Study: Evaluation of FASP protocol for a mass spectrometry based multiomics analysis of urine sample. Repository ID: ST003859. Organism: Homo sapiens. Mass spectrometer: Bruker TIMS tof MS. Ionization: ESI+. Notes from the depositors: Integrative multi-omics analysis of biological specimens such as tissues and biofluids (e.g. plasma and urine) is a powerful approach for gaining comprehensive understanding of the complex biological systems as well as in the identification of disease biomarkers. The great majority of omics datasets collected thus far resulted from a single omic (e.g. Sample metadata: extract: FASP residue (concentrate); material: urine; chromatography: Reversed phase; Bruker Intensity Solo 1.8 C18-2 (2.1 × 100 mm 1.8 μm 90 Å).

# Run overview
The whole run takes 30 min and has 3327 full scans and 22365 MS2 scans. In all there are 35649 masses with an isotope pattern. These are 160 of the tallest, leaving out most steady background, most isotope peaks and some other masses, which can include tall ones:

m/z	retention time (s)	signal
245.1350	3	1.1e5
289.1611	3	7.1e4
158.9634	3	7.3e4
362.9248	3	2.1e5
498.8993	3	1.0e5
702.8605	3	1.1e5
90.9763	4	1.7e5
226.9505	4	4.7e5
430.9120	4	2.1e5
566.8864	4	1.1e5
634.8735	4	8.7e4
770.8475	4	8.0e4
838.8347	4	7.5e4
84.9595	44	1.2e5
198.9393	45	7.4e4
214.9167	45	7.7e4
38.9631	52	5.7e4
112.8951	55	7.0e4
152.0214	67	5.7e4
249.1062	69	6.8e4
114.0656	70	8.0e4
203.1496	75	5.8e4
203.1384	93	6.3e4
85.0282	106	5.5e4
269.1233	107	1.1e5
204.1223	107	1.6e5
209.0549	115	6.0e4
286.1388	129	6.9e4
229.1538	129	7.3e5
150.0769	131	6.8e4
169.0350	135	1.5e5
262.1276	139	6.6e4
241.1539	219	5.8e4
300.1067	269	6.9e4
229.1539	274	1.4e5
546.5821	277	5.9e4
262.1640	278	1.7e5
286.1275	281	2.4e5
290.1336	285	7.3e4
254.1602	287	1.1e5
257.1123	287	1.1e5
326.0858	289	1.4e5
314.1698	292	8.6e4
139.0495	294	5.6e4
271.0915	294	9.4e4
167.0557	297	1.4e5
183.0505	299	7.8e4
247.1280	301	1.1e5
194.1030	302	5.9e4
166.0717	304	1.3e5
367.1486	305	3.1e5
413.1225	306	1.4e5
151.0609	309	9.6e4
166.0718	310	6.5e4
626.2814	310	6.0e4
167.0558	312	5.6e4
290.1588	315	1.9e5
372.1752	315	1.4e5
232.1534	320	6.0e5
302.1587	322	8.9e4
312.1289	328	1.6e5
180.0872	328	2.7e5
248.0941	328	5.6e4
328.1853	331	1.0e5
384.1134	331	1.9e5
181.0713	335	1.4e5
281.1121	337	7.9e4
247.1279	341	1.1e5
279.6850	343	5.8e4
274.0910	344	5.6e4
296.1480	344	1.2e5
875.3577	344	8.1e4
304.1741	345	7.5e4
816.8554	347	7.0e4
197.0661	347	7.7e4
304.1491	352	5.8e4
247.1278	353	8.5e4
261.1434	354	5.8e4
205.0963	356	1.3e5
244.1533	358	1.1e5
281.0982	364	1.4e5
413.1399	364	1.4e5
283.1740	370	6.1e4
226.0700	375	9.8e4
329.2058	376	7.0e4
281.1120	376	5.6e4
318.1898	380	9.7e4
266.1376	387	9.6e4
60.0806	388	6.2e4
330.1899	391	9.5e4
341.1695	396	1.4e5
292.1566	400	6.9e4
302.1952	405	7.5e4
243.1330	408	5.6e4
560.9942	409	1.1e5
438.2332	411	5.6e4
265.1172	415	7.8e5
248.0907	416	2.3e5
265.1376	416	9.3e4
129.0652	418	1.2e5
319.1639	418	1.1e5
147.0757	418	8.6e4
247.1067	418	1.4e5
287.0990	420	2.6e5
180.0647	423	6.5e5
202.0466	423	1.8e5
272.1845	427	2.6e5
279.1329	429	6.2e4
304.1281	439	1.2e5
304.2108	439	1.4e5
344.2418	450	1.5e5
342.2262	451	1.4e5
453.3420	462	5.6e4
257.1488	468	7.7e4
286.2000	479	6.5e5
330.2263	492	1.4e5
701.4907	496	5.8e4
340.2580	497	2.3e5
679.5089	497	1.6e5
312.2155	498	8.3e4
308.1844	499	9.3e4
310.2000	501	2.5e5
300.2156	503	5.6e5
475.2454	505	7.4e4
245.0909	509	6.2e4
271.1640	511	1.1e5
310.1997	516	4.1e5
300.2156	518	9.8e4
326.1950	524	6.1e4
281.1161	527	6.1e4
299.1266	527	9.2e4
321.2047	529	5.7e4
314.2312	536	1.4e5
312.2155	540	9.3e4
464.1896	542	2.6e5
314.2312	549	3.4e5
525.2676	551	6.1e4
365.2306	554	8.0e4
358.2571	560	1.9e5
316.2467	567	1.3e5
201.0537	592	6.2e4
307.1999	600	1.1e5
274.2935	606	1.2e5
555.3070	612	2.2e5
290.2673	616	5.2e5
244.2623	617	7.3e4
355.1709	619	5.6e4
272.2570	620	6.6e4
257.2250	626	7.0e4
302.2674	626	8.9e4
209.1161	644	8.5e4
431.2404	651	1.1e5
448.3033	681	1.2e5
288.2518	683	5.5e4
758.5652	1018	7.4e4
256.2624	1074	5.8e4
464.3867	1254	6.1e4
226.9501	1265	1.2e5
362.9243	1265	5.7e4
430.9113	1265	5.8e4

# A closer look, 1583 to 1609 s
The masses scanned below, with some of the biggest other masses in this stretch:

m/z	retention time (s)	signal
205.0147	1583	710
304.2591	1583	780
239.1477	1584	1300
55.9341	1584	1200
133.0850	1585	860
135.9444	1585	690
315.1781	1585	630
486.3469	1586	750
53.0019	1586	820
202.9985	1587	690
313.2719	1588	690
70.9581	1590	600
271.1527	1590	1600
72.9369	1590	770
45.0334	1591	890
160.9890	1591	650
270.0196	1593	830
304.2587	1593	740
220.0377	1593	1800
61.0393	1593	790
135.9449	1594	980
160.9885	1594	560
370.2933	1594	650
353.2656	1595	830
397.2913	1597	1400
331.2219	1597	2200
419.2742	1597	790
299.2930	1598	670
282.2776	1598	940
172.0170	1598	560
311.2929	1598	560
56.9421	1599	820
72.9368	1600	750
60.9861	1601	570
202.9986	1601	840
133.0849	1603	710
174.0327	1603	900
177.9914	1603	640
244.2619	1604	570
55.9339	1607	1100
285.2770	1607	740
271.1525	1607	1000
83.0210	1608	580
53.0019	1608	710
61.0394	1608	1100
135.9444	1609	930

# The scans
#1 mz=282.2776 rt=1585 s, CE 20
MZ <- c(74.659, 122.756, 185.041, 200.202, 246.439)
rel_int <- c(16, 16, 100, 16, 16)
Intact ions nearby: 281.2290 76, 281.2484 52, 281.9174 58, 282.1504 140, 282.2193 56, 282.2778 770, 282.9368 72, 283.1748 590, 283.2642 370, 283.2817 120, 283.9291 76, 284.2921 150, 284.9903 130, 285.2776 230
Ion formula probably C18H36NO+. A better scan would help confirm this. Much of the strong signal is not assigned to this ion.

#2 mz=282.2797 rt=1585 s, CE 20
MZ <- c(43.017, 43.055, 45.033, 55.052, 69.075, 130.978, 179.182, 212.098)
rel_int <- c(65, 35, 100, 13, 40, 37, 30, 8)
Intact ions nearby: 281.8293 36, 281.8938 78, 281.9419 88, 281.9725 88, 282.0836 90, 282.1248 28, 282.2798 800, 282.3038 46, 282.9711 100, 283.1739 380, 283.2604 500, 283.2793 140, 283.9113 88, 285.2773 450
Small ions: 45.033 C2H5O+, 43.017 C2H3O+. No formula scored well. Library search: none.

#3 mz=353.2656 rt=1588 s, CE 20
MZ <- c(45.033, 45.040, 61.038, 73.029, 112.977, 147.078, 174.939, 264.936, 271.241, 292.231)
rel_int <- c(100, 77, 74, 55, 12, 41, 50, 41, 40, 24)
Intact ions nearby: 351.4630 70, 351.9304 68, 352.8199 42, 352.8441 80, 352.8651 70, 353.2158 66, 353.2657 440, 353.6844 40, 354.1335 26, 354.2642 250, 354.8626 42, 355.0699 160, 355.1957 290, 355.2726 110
Small ions: 73.029 C3H5O2+, 45.033 C2H5O+. No formula scored well. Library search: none.

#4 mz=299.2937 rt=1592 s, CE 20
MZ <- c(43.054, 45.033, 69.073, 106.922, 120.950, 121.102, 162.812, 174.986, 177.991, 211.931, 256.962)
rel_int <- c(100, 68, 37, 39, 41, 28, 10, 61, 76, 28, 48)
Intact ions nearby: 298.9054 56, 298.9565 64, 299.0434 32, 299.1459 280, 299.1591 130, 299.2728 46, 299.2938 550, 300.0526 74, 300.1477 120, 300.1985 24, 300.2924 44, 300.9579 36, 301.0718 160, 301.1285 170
Ion formula probably C19H39O2+. Much of the strong signal is not assigned to this ion. The spectrum may be mixed.

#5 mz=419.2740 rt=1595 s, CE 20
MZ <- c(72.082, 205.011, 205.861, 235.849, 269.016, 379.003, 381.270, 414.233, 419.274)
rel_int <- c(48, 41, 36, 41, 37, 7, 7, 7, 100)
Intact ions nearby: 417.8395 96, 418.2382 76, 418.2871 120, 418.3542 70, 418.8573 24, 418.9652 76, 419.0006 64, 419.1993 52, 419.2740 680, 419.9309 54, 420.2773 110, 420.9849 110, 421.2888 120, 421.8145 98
Ion formula probably C23H40NaO5+. This ion alone may not settle the call. Much of the strong signal is not assigned to this ion.

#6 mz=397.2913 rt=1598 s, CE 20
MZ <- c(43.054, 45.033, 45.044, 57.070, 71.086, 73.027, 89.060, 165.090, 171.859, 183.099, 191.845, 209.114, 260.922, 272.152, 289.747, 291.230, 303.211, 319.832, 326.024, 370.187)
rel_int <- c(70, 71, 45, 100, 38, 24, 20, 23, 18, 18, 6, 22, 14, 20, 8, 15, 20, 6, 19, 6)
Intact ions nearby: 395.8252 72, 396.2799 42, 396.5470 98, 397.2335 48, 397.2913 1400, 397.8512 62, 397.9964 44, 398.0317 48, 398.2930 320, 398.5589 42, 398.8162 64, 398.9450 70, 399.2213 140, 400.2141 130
Ion formula probably C23H41O5+. A better scan would help confirm this. (p = 0.70).
Peak formulas, by exact mass: 43.054 = C3H7+; 45.033 = C2H5O+; 57.070 = C4H9+; 71.086 = C5H11+; 165.090 = C10H13O2+; 291.230 = C19H31O2+

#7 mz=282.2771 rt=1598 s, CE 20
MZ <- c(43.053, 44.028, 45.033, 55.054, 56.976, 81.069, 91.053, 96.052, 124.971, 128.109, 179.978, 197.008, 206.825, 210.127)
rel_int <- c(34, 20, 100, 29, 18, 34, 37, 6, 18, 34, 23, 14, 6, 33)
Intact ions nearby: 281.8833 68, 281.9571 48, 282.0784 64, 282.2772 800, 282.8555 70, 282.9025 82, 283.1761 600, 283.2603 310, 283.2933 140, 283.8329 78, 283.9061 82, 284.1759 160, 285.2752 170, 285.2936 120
Ion formula C18H36NO+; adduct and structure open. A better scan would help confirm this. (p = 0.91).
Peak formulas, by exact mass: 45.033 = C2H5O+; 55.054 = C4H7+; 81.069 = C6H9+; 91.053 = C7H7+

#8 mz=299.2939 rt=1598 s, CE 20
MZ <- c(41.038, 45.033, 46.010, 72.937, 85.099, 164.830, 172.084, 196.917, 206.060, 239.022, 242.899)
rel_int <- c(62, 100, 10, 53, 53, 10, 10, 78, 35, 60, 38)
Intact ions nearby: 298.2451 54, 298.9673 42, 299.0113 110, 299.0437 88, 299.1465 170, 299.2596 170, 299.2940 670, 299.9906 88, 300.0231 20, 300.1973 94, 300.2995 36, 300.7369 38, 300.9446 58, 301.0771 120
Small ions: 45.033 C2H5O+, 41.038 C3H5+. No formula scored well. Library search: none. The spectrum may be mixed.

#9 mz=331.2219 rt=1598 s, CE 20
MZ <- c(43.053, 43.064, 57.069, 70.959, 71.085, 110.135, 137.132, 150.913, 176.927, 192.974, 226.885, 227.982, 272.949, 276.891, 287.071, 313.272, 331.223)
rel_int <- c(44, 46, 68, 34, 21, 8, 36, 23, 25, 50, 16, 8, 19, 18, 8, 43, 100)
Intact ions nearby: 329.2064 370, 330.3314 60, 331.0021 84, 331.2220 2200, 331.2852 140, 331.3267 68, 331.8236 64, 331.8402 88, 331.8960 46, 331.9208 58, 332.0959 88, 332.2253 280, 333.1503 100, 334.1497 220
Small ions: 137.132 C10H17+, 57.069 C4H9+. No formula scored well. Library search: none.

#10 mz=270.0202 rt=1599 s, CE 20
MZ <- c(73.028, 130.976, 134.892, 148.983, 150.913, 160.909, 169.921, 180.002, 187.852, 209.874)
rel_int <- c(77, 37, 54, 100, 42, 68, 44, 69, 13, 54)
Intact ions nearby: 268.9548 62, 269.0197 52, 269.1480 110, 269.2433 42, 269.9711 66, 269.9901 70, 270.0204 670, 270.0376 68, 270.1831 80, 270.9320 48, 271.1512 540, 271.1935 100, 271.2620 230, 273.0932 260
Likely inorganic or metal-containing ion. (p = 0.65)

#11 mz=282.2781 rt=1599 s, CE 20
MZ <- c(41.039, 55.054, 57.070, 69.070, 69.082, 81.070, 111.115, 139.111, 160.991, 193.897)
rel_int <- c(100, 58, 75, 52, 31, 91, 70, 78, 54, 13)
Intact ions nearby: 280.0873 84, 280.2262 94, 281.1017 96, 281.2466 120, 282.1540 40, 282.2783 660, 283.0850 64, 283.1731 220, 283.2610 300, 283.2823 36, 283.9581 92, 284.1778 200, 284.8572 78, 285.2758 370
Ion formula C18H36NO+; adduct and structure open. (p = 0.93).
Peak formulas, by exact mass: 41.039 = C3H5+; 55.054 = C4H7+; 57.070 = C4H9+; 69.070 = C5H9+; 81.070 = C6H9+; 139.111 = C9H15O+

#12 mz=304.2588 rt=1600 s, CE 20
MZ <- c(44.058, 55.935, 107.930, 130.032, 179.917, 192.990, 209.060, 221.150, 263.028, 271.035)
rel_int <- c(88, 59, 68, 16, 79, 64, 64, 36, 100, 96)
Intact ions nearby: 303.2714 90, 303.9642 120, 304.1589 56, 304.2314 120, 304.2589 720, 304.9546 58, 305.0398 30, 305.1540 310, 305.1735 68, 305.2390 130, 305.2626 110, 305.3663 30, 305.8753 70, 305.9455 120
Ion formula C18H35NNaO+; adduct and structure open. This ion alone may not settle the call. Much of the strong signal is not assigned to this ion.

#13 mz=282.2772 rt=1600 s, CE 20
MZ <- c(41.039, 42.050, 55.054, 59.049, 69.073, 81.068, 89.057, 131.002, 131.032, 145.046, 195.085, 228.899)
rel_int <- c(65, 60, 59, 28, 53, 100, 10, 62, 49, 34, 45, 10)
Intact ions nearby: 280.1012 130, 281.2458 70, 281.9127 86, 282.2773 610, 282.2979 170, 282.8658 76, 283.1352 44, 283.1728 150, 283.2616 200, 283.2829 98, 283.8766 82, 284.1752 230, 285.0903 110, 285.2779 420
Ion formula probably C18H36NO+. A better scan would help confirm this. Much of the strong signal is not assigned to this ion.

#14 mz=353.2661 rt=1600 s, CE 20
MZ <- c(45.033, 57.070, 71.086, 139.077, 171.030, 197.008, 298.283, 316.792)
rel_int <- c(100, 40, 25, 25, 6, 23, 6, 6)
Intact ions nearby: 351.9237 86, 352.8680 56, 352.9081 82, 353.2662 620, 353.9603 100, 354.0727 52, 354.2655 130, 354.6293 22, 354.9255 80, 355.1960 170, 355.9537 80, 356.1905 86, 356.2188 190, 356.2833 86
Small ions: 57.070 C4H9+, 45.033 C2H5O+. Formula candidates: C21H37O4+ 0.19. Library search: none.

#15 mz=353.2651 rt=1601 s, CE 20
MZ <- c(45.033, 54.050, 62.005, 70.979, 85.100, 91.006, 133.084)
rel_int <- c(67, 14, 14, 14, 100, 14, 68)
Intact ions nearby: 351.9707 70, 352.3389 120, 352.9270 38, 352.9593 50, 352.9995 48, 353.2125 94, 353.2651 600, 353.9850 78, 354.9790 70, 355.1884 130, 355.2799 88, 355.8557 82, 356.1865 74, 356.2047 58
Small ions: 85.100 C6H13+, 45.033 C2H5O+. No formula scored well. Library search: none.

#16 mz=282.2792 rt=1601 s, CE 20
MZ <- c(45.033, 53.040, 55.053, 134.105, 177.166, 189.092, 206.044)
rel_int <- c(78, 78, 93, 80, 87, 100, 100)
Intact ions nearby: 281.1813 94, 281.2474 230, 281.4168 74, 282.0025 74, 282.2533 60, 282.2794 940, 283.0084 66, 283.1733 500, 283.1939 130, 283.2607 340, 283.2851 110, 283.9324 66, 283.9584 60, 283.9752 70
Ion formula C18H36NO+; adduct and structure open. A better scan would help confirm this. Much of the strong signal is not assigned to this ion.

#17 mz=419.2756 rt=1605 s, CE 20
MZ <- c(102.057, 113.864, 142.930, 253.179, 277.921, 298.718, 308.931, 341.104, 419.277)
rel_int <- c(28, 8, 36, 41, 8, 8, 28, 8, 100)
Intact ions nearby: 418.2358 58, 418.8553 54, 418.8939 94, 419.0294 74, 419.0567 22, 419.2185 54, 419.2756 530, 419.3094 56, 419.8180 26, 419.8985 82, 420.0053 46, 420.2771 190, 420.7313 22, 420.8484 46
Ion formula probably C23H40NaO5+. This ion alone may not settle the call.

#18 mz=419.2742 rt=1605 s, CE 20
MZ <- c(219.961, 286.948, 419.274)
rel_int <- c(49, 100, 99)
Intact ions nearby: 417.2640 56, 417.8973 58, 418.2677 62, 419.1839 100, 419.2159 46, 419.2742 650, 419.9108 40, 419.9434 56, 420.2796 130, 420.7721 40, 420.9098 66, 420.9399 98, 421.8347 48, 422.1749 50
Ion formula probably C23H40NaO5+. This ion alone may not settle the call. Much of the strong signal is not assigned to this ion.

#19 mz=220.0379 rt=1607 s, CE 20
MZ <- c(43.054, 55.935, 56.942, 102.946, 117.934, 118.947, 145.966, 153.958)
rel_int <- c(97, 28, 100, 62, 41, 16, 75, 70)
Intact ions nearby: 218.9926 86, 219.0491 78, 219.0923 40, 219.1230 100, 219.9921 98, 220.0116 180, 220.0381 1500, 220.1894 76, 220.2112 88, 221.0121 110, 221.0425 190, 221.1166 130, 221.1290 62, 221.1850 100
Likely inorganic or metal-containing ion. (p = 0.65)

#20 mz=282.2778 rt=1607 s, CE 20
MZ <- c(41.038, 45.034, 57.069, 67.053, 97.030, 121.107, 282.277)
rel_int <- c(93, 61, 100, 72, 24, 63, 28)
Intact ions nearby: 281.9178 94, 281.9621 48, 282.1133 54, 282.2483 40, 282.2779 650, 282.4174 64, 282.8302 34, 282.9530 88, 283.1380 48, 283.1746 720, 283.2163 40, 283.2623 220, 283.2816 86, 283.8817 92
Ion formula probably C18H36NO+.

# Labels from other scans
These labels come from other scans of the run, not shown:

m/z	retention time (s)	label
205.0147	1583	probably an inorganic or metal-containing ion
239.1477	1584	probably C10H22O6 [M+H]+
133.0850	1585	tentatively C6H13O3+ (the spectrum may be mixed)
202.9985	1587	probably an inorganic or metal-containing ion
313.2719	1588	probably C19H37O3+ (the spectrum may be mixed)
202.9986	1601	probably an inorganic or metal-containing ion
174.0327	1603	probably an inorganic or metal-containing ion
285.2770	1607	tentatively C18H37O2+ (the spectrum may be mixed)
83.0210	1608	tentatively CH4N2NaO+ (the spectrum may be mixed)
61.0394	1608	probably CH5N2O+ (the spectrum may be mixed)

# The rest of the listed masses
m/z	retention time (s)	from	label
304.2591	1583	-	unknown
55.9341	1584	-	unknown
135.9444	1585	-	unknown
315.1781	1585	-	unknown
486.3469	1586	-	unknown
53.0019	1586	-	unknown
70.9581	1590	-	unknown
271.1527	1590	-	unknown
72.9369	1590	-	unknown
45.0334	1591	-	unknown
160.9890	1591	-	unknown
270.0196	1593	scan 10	probably an inorganic or metal-containing ion
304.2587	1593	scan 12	probably C18H35NNaO+ (the spectrum may be mixed)
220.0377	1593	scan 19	probably an inorganic or metal-containing ion
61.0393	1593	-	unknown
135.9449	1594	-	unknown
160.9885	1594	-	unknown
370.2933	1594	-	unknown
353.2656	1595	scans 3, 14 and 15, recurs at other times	unknown (perhaps background, or a peak's tail)
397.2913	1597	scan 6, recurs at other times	tentatively C23H41O5+ (perhaps background, or a peak's tail)
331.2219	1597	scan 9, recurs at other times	unknown (perhaps background, or a peak's tail)
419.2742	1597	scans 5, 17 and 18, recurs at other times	tentatively C23H40NaO5+ (the spectrum may be mixed) (perhaps background, or a peak's tail)
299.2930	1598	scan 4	tentatively C19H39O2+ (the spectrum may be mixed)
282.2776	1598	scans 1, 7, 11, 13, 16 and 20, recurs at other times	tentatively C18H36NO+ (the spectrum may be mixed) (perhaps background, or a peak's tail)
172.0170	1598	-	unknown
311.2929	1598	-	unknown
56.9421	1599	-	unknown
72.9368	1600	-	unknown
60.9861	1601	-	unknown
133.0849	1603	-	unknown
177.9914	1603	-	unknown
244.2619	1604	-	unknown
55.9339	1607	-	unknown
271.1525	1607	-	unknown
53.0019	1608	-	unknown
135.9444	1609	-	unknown